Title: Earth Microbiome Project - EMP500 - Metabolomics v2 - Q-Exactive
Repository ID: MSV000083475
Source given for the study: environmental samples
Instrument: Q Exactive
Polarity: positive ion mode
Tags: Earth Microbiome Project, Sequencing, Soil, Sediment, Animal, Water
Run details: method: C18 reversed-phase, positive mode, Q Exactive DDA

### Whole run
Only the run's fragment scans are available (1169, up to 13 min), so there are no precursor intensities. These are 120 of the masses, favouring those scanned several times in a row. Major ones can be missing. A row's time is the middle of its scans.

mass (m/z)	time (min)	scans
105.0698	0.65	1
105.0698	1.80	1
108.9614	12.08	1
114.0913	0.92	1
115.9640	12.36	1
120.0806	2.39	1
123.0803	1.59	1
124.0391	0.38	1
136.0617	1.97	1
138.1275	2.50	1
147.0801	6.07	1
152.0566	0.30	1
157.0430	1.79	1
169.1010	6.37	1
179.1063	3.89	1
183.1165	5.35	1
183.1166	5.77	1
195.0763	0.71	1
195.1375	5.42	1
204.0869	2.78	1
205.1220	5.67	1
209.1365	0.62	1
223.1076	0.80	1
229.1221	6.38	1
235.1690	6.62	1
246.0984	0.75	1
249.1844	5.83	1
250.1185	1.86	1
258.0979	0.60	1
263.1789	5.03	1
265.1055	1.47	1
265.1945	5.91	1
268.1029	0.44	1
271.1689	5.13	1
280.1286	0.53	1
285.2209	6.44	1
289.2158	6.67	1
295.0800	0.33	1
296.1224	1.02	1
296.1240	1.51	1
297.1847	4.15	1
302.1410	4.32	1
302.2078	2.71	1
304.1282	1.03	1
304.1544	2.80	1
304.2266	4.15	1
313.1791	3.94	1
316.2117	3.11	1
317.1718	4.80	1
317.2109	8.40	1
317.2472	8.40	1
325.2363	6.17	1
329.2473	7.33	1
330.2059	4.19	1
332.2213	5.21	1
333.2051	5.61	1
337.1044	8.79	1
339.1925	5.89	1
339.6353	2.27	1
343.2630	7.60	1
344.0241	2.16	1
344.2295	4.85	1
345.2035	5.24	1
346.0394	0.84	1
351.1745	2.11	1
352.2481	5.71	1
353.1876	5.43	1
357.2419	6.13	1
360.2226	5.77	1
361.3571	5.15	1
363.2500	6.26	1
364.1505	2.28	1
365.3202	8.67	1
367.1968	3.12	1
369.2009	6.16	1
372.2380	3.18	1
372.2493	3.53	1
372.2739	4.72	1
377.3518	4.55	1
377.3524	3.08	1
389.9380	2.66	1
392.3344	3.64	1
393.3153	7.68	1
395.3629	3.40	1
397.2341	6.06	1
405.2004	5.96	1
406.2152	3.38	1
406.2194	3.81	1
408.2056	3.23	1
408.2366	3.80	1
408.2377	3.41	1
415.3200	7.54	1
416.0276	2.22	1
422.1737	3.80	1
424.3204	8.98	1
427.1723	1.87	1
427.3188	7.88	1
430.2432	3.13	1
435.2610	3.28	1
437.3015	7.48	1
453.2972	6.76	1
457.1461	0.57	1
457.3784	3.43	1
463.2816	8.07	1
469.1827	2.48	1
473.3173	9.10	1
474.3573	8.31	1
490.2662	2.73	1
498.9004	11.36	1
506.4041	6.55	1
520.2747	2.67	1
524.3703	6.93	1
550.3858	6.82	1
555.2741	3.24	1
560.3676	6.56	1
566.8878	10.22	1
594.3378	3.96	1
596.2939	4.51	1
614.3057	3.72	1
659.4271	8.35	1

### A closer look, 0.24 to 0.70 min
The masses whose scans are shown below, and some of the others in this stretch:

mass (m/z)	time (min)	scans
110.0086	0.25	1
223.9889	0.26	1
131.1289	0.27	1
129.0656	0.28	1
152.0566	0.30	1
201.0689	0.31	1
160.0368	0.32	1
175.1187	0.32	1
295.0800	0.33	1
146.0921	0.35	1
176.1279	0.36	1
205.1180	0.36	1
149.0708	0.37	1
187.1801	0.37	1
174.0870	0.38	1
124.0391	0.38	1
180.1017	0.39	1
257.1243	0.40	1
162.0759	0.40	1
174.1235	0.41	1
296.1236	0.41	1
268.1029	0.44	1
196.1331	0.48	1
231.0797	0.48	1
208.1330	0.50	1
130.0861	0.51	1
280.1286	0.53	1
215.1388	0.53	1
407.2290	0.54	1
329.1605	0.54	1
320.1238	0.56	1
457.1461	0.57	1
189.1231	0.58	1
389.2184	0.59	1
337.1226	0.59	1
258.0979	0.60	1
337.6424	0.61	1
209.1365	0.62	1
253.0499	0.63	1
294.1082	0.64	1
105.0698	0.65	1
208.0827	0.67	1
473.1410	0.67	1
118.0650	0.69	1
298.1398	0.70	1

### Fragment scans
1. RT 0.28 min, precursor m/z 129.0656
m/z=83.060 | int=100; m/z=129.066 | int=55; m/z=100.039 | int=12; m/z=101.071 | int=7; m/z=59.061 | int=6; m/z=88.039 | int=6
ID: Ion C5H9N2O2+, likely [M+H]+ of C5H8N2O2; structure open. Estimated probability 0.85.
Annotated peaks:
  59.061: C2H7N2+ (loss of C3H2O2)
  83.060: C4H7N2+ (loss of CH2O2)
  88.039: C3H6NO2+ (loss of C2H3N)
  100.039: C4H6NO2+ (loss of CH3N)
  101.071: C4H9N2O+ (loss of CO)
  129.066: precursor
Possible structures for C5H8N2O2 [M+H]+ (probability):
  10% 1,2,5,6-tetrahydropyrimidine-6-carboxylic acid, O=C(O)C1CC=NCN1
  8% 1,2,3,6-tetrahydropyrazine-2-carboxylic acid, O=C(O)C1CN=CCN1
  82% not listed

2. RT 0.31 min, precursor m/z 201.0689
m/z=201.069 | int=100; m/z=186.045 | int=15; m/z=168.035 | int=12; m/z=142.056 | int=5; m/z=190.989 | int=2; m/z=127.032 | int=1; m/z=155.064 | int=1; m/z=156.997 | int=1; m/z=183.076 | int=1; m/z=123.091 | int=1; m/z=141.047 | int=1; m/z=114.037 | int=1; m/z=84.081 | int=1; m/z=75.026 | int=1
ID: Ion C8H13N2O2S+, likely [M+H]+ of C8H12N2O2S; structure open. Estimated probability 0.90.
Annotated peaks:
  114.037: C5H8NS+ (loss of C3H5NO2)
  123.091: C7H11N2+ (loss of CH2O2S)
  127.032: C5H7N2S+ (loss of C3H6O2)
  141.047: C6H9N2S+ (loss of C2H4O2)
  155.064: C7H11N2S+ (loss of CH2O2)
  168.035: C7H8N2OS+•
  186.045: C7H10N2O2S+•
  201.069: precursor

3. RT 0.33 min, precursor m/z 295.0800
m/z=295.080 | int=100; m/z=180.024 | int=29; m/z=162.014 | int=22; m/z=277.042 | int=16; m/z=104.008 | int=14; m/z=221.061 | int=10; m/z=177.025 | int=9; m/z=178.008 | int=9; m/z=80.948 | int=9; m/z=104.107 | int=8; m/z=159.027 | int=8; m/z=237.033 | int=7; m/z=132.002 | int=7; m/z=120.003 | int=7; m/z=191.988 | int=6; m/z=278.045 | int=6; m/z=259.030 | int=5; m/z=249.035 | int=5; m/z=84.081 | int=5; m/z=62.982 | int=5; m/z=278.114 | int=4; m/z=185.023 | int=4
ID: The ion is C10H16KN4O4+. This ion alone may not settle the call.

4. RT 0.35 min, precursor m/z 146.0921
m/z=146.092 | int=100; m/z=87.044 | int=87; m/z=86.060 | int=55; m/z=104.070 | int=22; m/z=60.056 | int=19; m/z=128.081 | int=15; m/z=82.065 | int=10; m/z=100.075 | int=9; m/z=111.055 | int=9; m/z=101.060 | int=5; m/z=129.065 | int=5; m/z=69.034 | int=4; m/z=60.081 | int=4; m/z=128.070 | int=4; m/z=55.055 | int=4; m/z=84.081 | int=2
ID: [M+H]+ of 4-guanidinobutanoic acid (C5H11N3O2); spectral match. OC(=O)CCCN=C(N)N.
Annotated peaks:
  60.081: C3H10N+ (loss of C2H2N2O2)
  69.034: C4H5O+ (loss of CH7N3O)
  86.060: C4H8NO+ (loss of CH4N2O)
  87.044: C4H7O2+ (loss of CH5N3)
  104.070: C4H10NO2+ (loss of CH2N2)
  111.055: C5H7N2O+ (loss of H2O + NH3)
  128.081: C5H10N3O+ (loss of H2O)
  129.065: C5H9N2O2+ (loss of NH3)
  146.092: precursor

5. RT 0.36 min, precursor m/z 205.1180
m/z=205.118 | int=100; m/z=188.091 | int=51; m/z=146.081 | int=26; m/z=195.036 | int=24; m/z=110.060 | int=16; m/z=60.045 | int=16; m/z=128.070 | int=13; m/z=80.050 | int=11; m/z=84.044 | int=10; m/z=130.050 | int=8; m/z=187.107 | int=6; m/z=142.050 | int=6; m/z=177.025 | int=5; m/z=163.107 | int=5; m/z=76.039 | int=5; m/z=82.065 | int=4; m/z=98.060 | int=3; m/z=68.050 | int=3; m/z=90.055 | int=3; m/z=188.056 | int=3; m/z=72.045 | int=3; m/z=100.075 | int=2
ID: Ion C8H17N2O4+, likely [M+H]+ of C8H16N2O4; structure open. Estimated probability 0.97.
Annotated peaks:
  60.045: C2H6NO+
  68.050: C4H6N+
  72.045: C3H6NO+
  76.039: C2H6NO2+
  80.050: C5H6N+
  82.065: C5H8N+
  84.044: C4H6NO+
  90.055: C3H8NO2+
  98.060: C5H8NO+
  100.075: C5H10NO+
  110.060: C6H8NO+
  128.070: C6H10NO2+ (loss of C2H7NO2)
  130.050: C5H8NO3+ (loss of C3H9NO)
  142.050: C6H8NO3+
  146.081: C6H12NO3+ (loss of C2H5NO)
  163.107: C6H15N2O3+ (loss of C2H2O)
  187.107: C8H15N2O3+ (loss of H2O)
  188.091: C8H14NO4+ (loss of NH3)
  205.118: precursor
Possible structures for C8H16N2O4 [M+H]+ (probability):
  9% N-[6-(aminomethyl)-4,5-dihydroxyoxan-3-yl]acetamide, CC(=O)NC1COC(CN)C(O)C1O
  8% CC(=O)NC1CNC(CO)C(O)C1O
  83% not listed

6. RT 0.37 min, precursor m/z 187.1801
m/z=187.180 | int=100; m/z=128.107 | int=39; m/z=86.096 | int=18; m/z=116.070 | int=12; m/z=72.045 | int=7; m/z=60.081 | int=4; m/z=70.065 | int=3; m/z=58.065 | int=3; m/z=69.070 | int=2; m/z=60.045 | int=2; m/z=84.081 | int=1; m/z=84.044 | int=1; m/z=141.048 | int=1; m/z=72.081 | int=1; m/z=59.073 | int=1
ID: The ion is C10H23N2O+. Estimated probability 1.00.
Annotated peaks:
  58.065: C3H8N+
  60.045: C2H6NO+
  60.081: C3H10N+
  69.070: C5H9+
  70.065: C4H8N+
  72.045: C3H6NO+
  86.096: C5H12N+
  128.107: C7H14NO+ (loss of C3H9N)
  187.180: precursor
Possible structures for C10H23N2O [M]+ (probability):
  45% 5-acetamidopentyl(trimethyl)azanium, CC(=O)NCCCCC[N+](C)(C)C
  55% not listed

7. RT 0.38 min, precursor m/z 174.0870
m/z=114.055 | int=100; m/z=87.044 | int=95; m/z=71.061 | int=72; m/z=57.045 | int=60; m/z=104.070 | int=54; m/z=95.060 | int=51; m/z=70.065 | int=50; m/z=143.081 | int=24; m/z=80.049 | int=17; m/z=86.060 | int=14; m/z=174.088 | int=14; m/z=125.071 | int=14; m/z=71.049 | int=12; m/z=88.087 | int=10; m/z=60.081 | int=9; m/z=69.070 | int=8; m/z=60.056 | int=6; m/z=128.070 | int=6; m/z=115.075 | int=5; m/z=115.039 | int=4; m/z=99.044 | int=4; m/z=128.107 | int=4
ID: Ion C6H12N3O3+, likely [M+H]+ of C6H11N3O3; structure open. Estimated probability 0.80.
Annotated peaks:
  57.045: C2H5N2+
  60.081: C3H10N+
  69.070: C5H9+
  70.065: C4H8N+
  71.049: C4H7O+
  71.061: C3H7N2+
  80.049: C5H6N+ (loss of CH6N2O3)
  86.060: C4H8NO+ (loss of C2H4N2O2)
  87.044: C4H7O2+ (loss of C2H5N3O)
  88.087: C3H10N3+ (loss of C3H2O3)
  95.060: C5H7N2+ (loss of CH5NO3)
  99.044: C5H7O2+ (loss of CH5N3O)
  104.070: C4H10NO2+ (loss of C2H2N2O)
  114.055: C5H8NO2+ (loss of CH4N2O)
  115.039: C5H7O3+ (loss of CH5N3)
  174.088: precursor
Possible structures for C6H11N3O3 [M+H]+ (probability):
  41% 2-oxoarginine, N=C(N)NCCCC(=O)C(=O)O
  5% 5-(hydrazinylmethylideneamino)-2-oxopentanoic acid, NN=CNCCCC(=O)C(=O)O
  54% not listed

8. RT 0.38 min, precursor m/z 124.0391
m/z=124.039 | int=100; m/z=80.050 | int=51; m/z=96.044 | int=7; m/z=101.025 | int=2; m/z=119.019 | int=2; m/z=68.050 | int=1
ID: The ion is C6H6NO2+. Estimated probability 1.00. Likely class: Pyridines and derivatives.
Annotated peaks:
  80.050: C5H6N+ (loss of CO2)
  96.044: C5H6NO+ (loss of CO)
  124.039: precursor

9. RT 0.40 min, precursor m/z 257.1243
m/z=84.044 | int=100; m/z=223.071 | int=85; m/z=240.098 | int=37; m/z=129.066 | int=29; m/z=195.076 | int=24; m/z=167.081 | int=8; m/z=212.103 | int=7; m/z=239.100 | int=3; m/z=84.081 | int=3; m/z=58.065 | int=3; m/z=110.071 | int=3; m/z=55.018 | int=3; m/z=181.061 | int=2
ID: The ion is C10H17N4O4+. Estimated probability 0.98. Likely class: Carboxylic acids and derivatives.
Annotated peaks:
  84.044: C4H6NO+
  129.066: C5H9N2O2+
  167.081: C8H11N2O2+ (loss of C2H6N2O2)
  195.076: C9H11N2O3+ (loss of CH6N2O)
  212.103: C9H14N3O3+ (loss of CH3NO)
  240.098: C10H14N3O4+ (loss of NH3)
Possible structures (probability):
  16% 2-[(5-oxopyrrolidine-2-carbonyl)amino]pentanediamide, NC(=O)CCC(NC(=O)C1CCC(=O)N1)C(N)=O as [M+H]+
  10% N-(2,6-dioxopiperidin-3-yl)-5-oxopyrrolidine-2-carboxamide, O=C1CCC(NC(=O)C2CCC(=O)N2)C(=O)N1 as [M+NH4]+
  7% NC(=O)CCC1NC(=O)C(CCC(N)=O)NC1=O as [M+H]+ (in silico)
  5% NC(=O)CCC1NC(=O)C2CCC(=O)N2C1=O as [M+NH4]+
  4% NC(=O)CCC(N)C(=O)NC(=O)C1CCC(=O)N1 as [M+H]+ (in silico)
  58% not listed

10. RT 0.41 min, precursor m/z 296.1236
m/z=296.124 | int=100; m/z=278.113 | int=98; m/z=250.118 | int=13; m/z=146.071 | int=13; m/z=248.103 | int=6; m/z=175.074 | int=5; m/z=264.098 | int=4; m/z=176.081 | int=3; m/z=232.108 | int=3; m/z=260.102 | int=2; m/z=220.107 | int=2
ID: Ion C13H18N3O5+, likely [M+H]+ of C13H17N3O5; structure open. Estimated probability 0.84.
Annotated peaks:
  146.071: C8H8N3+
  248.103: C12H14N3O3+ (loss of CH4O2)
  250.118: C12H16N3O3+ (loss of CH2O2)
  264.098: C12H14N3O4+ (loss of CH4O)
  278.113: C13H16N3O4+ (loss of H2O)
  296.124: precursor

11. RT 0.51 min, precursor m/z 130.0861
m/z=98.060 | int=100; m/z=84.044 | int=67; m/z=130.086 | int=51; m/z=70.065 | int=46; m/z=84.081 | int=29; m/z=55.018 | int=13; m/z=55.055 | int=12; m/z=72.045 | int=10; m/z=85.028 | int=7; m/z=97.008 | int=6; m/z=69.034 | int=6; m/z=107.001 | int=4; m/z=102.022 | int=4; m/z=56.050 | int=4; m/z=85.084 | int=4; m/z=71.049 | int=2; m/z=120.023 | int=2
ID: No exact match. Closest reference: Glutamic acid gamma methyl ester, COC(=O)CCC(N)C(=O)O ([M+H]+ 162.0761), shifted by -31.9898 (-O2). Likely C6H11NO2, observed as [M+H]+. Treat the relationship as a lead only.
Annotated peaks:
  56.050: C3H6N+ (loss of C3H6O2)
  70.065: C4H8N+ (loss of C2H4O2)
  71.049: C4H7O+ (loss of C2H5NO)
  84.044: C4H6NO+ (loss of C2H6O)
  84.081: C5H10N+ (loss of CH2O2)
  85.028: C4H5O2+ (loss of C2H7N)
  98.060: C5H8NO+ (loss of CH4O)
  130.086: precursor

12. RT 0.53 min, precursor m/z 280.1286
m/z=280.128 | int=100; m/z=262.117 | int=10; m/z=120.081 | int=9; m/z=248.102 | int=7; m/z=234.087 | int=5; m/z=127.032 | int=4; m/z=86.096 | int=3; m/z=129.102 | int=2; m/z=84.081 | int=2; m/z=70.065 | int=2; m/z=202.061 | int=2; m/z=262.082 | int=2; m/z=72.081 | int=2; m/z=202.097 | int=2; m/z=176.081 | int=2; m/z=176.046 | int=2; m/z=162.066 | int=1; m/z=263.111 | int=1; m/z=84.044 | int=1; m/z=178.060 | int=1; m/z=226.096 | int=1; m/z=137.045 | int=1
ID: Ion C13H18N3O4+, likely [M+H]+ of C13H17N3O4; structure open. Estimated probability 0.76.
Annotated peaks:
  70.065: C4H8N+
  72.081: C4H10N+
  84.044: C4H6NO+
  84.081: C5H10N+
  86.096: C5H12N+
  120.081: C8H10N+
  129.102: C6H13N2O+
  162.066: C8H8N3O+
  176.046: C8H6N3O2+
  176.081: C9H10N3O+
  178.060: C8H8N3O2+
  202.061: C10H8N3O2+
  202.097: C11H12N3O+ (loss of C2H6O3)
  234.087: C11H12N3O3+ (loss of C2H6O)
  248.102: C12H14N3O3+ (loss of CH4O)
  262.117: C13H16N3O3+ (loss of H2O)
  280.128: precursor

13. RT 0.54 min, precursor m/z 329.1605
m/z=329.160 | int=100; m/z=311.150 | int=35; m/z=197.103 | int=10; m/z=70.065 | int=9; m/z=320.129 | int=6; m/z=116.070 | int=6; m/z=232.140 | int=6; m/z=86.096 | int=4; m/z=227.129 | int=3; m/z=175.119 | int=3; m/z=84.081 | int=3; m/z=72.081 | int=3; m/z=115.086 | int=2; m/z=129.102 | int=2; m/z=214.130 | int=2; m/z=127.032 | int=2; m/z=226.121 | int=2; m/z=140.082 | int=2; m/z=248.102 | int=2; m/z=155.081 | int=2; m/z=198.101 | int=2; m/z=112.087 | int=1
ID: Best ion formula, uncertain: C17H21N4O3+. Estimated probability 0.55.
Annotated peaks:
  70.065: C4H8N+
  72.081: C4H10N+
  84.081: C5H10N+
  86.096: C5H12N+
  112.087: C5H10N3+
  115.086: C5H11N2O+
  116.070: C5H10NO2+
  129.102: C6H13N2O+
  140.082: C6H10N3O+
  155.081: C7H11N2O2+
  175.119: C6H15N4O2+
  197.103: C8H13N4O2+
  198.101: C12H12N3+
  227.129: C13H15N4+
  248.102: C12H14N3O3+ (loss of C5H7N)
  311.150: C17H19N4O2+ (loss of H2O)
  329.160: precursor

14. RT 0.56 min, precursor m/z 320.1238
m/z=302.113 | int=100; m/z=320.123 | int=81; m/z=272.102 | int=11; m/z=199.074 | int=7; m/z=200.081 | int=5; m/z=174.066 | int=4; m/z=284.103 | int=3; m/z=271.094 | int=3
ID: Ion C15H18N3O5+, likely [M+H]+ of C15H17N3O5; structure open. Estimated probability 0.79.
Annotated peaks:
  174.066: C9H8N3O+
  200.081: C11H10N3O+
  272.102: C14H14N3O3+ (loss of CH4O2)
  302.113: C15H16N3O4+ (loss of H2O)
  320.123: precursor

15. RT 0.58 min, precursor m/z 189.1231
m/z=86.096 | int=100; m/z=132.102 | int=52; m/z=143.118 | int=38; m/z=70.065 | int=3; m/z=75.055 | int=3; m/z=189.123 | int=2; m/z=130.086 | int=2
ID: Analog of Gly-Val (CC(C)C(NC(=O)CN)C(=O)O); mass difference +14.0157, +CH2. Likely C8H16N2O3, observed as [M+H]+. Suggests one more CH2 (methylated form or homolog).
Annotated peaks:
  70.065: C4H8N+
  86.096: C5H12N+
  130.086: C6H12NO2+ (loss of C2H5NO)
  132.102: C6H14NO2+ (loss of C2H3NO)
  143.118: C7H15N2O+ (loss of CH2O2)
  189.123: precursor

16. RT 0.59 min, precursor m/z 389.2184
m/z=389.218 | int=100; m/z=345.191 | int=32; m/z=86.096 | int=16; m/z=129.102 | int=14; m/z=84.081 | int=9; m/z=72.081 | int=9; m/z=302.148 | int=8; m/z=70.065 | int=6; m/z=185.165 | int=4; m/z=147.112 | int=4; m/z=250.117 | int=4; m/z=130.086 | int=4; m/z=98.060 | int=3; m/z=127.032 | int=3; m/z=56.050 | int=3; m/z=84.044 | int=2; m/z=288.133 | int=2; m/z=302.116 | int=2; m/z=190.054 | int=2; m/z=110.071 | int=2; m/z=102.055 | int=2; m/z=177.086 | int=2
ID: Best ion formula, uncertain: C20H29N4O4+. This ion alone may not settle the call. Estimated probability 0.90.
Annotated peaks:
  56.050: C3H6N+
  70.065: C4H8N+
  72.081: C4H10N+
  84.044: C4H6NO+
  84.081: C5H10N+
  86.096: C5H12N+
  98.060: C5H8NO+
  102.055: C4H8NO2+
  110.071: C5H8N3+
  129.102: C6H13N2O+
  130.086: C6H12NO2+
  147.112: C6H15N2O2+
  177.086: C6H13N2O4+
  185.165: C10H21N2O+
  288.133: C15H18N3O3+
  345.191: C18H25N4O3+ (loss of C2H4O)
  389.218: precursor

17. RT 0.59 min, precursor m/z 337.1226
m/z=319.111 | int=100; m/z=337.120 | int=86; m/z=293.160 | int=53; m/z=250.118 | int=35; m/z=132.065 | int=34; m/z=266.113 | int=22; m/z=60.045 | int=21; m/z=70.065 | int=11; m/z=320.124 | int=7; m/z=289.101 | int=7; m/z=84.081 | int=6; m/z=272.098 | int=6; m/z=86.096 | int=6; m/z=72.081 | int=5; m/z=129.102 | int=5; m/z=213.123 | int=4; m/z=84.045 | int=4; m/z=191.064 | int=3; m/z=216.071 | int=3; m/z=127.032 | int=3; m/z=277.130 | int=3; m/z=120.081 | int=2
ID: Fragments with one fitting formula: 132.065 C5H10NO3+, 86.096 C5H12N+, 84.081 C5H10N+, 72.081 C4H10N+, 70.065 C4H8N+, 60.045 C2H6NO+. No formula scored well. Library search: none.

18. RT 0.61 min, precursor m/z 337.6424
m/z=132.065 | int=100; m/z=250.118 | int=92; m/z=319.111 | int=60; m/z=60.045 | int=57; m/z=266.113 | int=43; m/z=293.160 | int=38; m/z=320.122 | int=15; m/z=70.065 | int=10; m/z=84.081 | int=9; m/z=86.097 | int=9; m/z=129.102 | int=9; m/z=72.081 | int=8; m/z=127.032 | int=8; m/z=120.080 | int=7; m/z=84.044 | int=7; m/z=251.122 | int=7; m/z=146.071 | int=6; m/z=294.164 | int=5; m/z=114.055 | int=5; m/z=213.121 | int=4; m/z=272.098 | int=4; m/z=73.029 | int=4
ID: Fragments with one fitting formula: 132.065 C5H10NO3+, 129.102 C6H13N2O+, 120.080 C8H10N+, 114.055 C5H8NO2+, 86.097 C5H12N+, 84.081 C5H10N+, 84.044 C4H6NO+, 72.081 C4H10N+, 70.065 C4H8N+, 60.045 C2H6NO+. No formula scored well. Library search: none.

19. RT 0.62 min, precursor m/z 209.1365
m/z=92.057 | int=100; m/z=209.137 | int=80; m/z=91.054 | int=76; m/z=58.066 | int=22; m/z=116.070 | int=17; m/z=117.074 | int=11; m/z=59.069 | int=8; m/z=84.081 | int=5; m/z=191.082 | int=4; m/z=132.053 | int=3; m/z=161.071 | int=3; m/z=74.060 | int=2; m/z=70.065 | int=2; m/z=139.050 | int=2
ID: Ion C12H18NO2+, likely [M]+ of C12H18NO2; structure open. What was isolated is the M+1 isotope of that ion. Estimated probability 0.72.

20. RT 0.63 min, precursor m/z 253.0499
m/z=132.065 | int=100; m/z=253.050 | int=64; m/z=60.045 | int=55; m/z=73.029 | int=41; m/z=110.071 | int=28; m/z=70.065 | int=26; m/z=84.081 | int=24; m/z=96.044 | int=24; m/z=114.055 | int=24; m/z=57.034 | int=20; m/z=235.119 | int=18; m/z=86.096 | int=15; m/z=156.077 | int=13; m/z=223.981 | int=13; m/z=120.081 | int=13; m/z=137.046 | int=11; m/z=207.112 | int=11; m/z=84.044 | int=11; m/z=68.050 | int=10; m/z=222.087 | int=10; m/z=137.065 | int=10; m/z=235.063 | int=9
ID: Fragments with one fitting formula: 137.046 C5H5N4O+, 132.065 C5H10NO3+, 120.081 C8H10N+, 114.055 C5H8NO2+, 110.071 C5H8N3+, 96.044 C5H6NO+, 86.096 C5H12N+, 84.081 C5H10N+, 84.044 C4H6NO+, 73.029 C3H5O2+, 70.065 C4H8N+, 68.050 C4H6N+, 60.045 C2H6NO+, 57.034 C3H5O+. Commonly read as 110.071 (histidine immonium), 84.081 (lysine or pipecolate immonium), 70.065 (proline immonium), though other structures fit. No formula scored well. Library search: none.

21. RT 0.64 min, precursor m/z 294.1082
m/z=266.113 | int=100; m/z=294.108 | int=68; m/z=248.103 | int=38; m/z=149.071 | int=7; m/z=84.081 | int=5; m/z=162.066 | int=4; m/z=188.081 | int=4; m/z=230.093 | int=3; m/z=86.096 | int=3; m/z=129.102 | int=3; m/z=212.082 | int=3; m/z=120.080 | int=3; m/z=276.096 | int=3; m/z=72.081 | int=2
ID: The ion is C13H16N3O5+. Estimated probability 1.00.
Annotated peaks:
  84.081: C5H10N+
  149.071: C8H9N2O+
  248.103: C12H14N3O3+ (loss of CH2O2)
  266.113: C12H16N3O4+ (loss of CO)
  294.108: precursor

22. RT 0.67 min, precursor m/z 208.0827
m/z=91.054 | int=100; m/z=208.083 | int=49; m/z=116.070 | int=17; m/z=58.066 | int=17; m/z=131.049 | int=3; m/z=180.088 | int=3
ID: C8H10N5O2+ fits the precursor's mass; [M+H]+ of C8H9N5O2. Structure not assigned.

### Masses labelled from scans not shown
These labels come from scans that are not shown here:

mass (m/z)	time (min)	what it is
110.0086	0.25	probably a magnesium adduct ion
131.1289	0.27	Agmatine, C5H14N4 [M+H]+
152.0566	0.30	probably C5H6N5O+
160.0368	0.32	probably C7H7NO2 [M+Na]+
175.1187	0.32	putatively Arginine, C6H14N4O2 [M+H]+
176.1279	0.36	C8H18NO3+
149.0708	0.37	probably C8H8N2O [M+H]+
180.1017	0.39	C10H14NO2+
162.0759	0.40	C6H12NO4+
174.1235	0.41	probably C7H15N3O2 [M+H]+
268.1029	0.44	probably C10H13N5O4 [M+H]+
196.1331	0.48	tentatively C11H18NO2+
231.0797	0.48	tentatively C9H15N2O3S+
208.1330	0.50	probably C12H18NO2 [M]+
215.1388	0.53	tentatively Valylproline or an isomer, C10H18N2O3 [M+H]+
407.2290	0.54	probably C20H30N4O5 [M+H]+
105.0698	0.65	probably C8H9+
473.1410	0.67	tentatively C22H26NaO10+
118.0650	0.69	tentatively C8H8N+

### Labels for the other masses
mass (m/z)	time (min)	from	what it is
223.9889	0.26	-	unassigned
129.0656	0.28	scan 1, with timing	probably [M+H-NH3]+ of the molecule that gives 146.0921 (putatively 4-guanidinobutanoic acid)
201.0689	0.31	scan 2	probably C8H12N2O2S [M+H]+
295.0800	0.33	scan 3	probably C10H16KN4O4+
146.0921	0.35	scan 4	putatively 4-guanidinobutanoic acid, C5H11N3O2 [M+H]+
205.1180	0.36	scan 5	probably C8H16N2O4 [M+H]+
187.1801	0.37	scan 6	C10H23N2O+
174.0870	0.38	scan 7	probably C6H11N3O3 [M+H]+
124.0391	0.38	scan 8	C6H6NO2+
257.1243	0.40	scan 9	C10H17N4O4+
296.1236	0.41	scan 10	probably C13H17N3O5 [M+H]+
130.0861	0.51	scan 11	probably C6H11NO2 [M+H]+
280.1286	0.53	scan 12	probably C13H17N3O4 [M+H]+
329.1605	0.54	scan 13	tentatively C17H21N4O3+
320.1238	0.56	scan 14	probably C15H17N3O5 [M+H]+
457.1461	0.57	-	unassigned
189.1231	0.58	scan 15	probably C8H16N2O3 [M+H]+
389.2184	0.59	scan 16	tentatively C20H29N4O4+
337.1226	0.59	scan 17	unassigned
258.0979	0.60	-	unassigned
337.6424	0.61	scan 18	unassigned
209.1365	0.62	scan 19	perhaps an isotope peak of C12H18NO2+
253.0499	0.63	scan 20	unassigned
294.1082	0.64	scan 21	C13H16N3O5+
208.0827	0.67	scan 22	probably C8H9N5O2 [M+H]+
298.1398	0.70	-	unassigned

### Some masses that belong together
- At 0.35 min, 2 masses probably come from one molecule, putatively 4-guanidinobutanoic acid (C5H11N3O2): 146.0921 [M+H]+ and 129.0656 [M+H-NH3]+.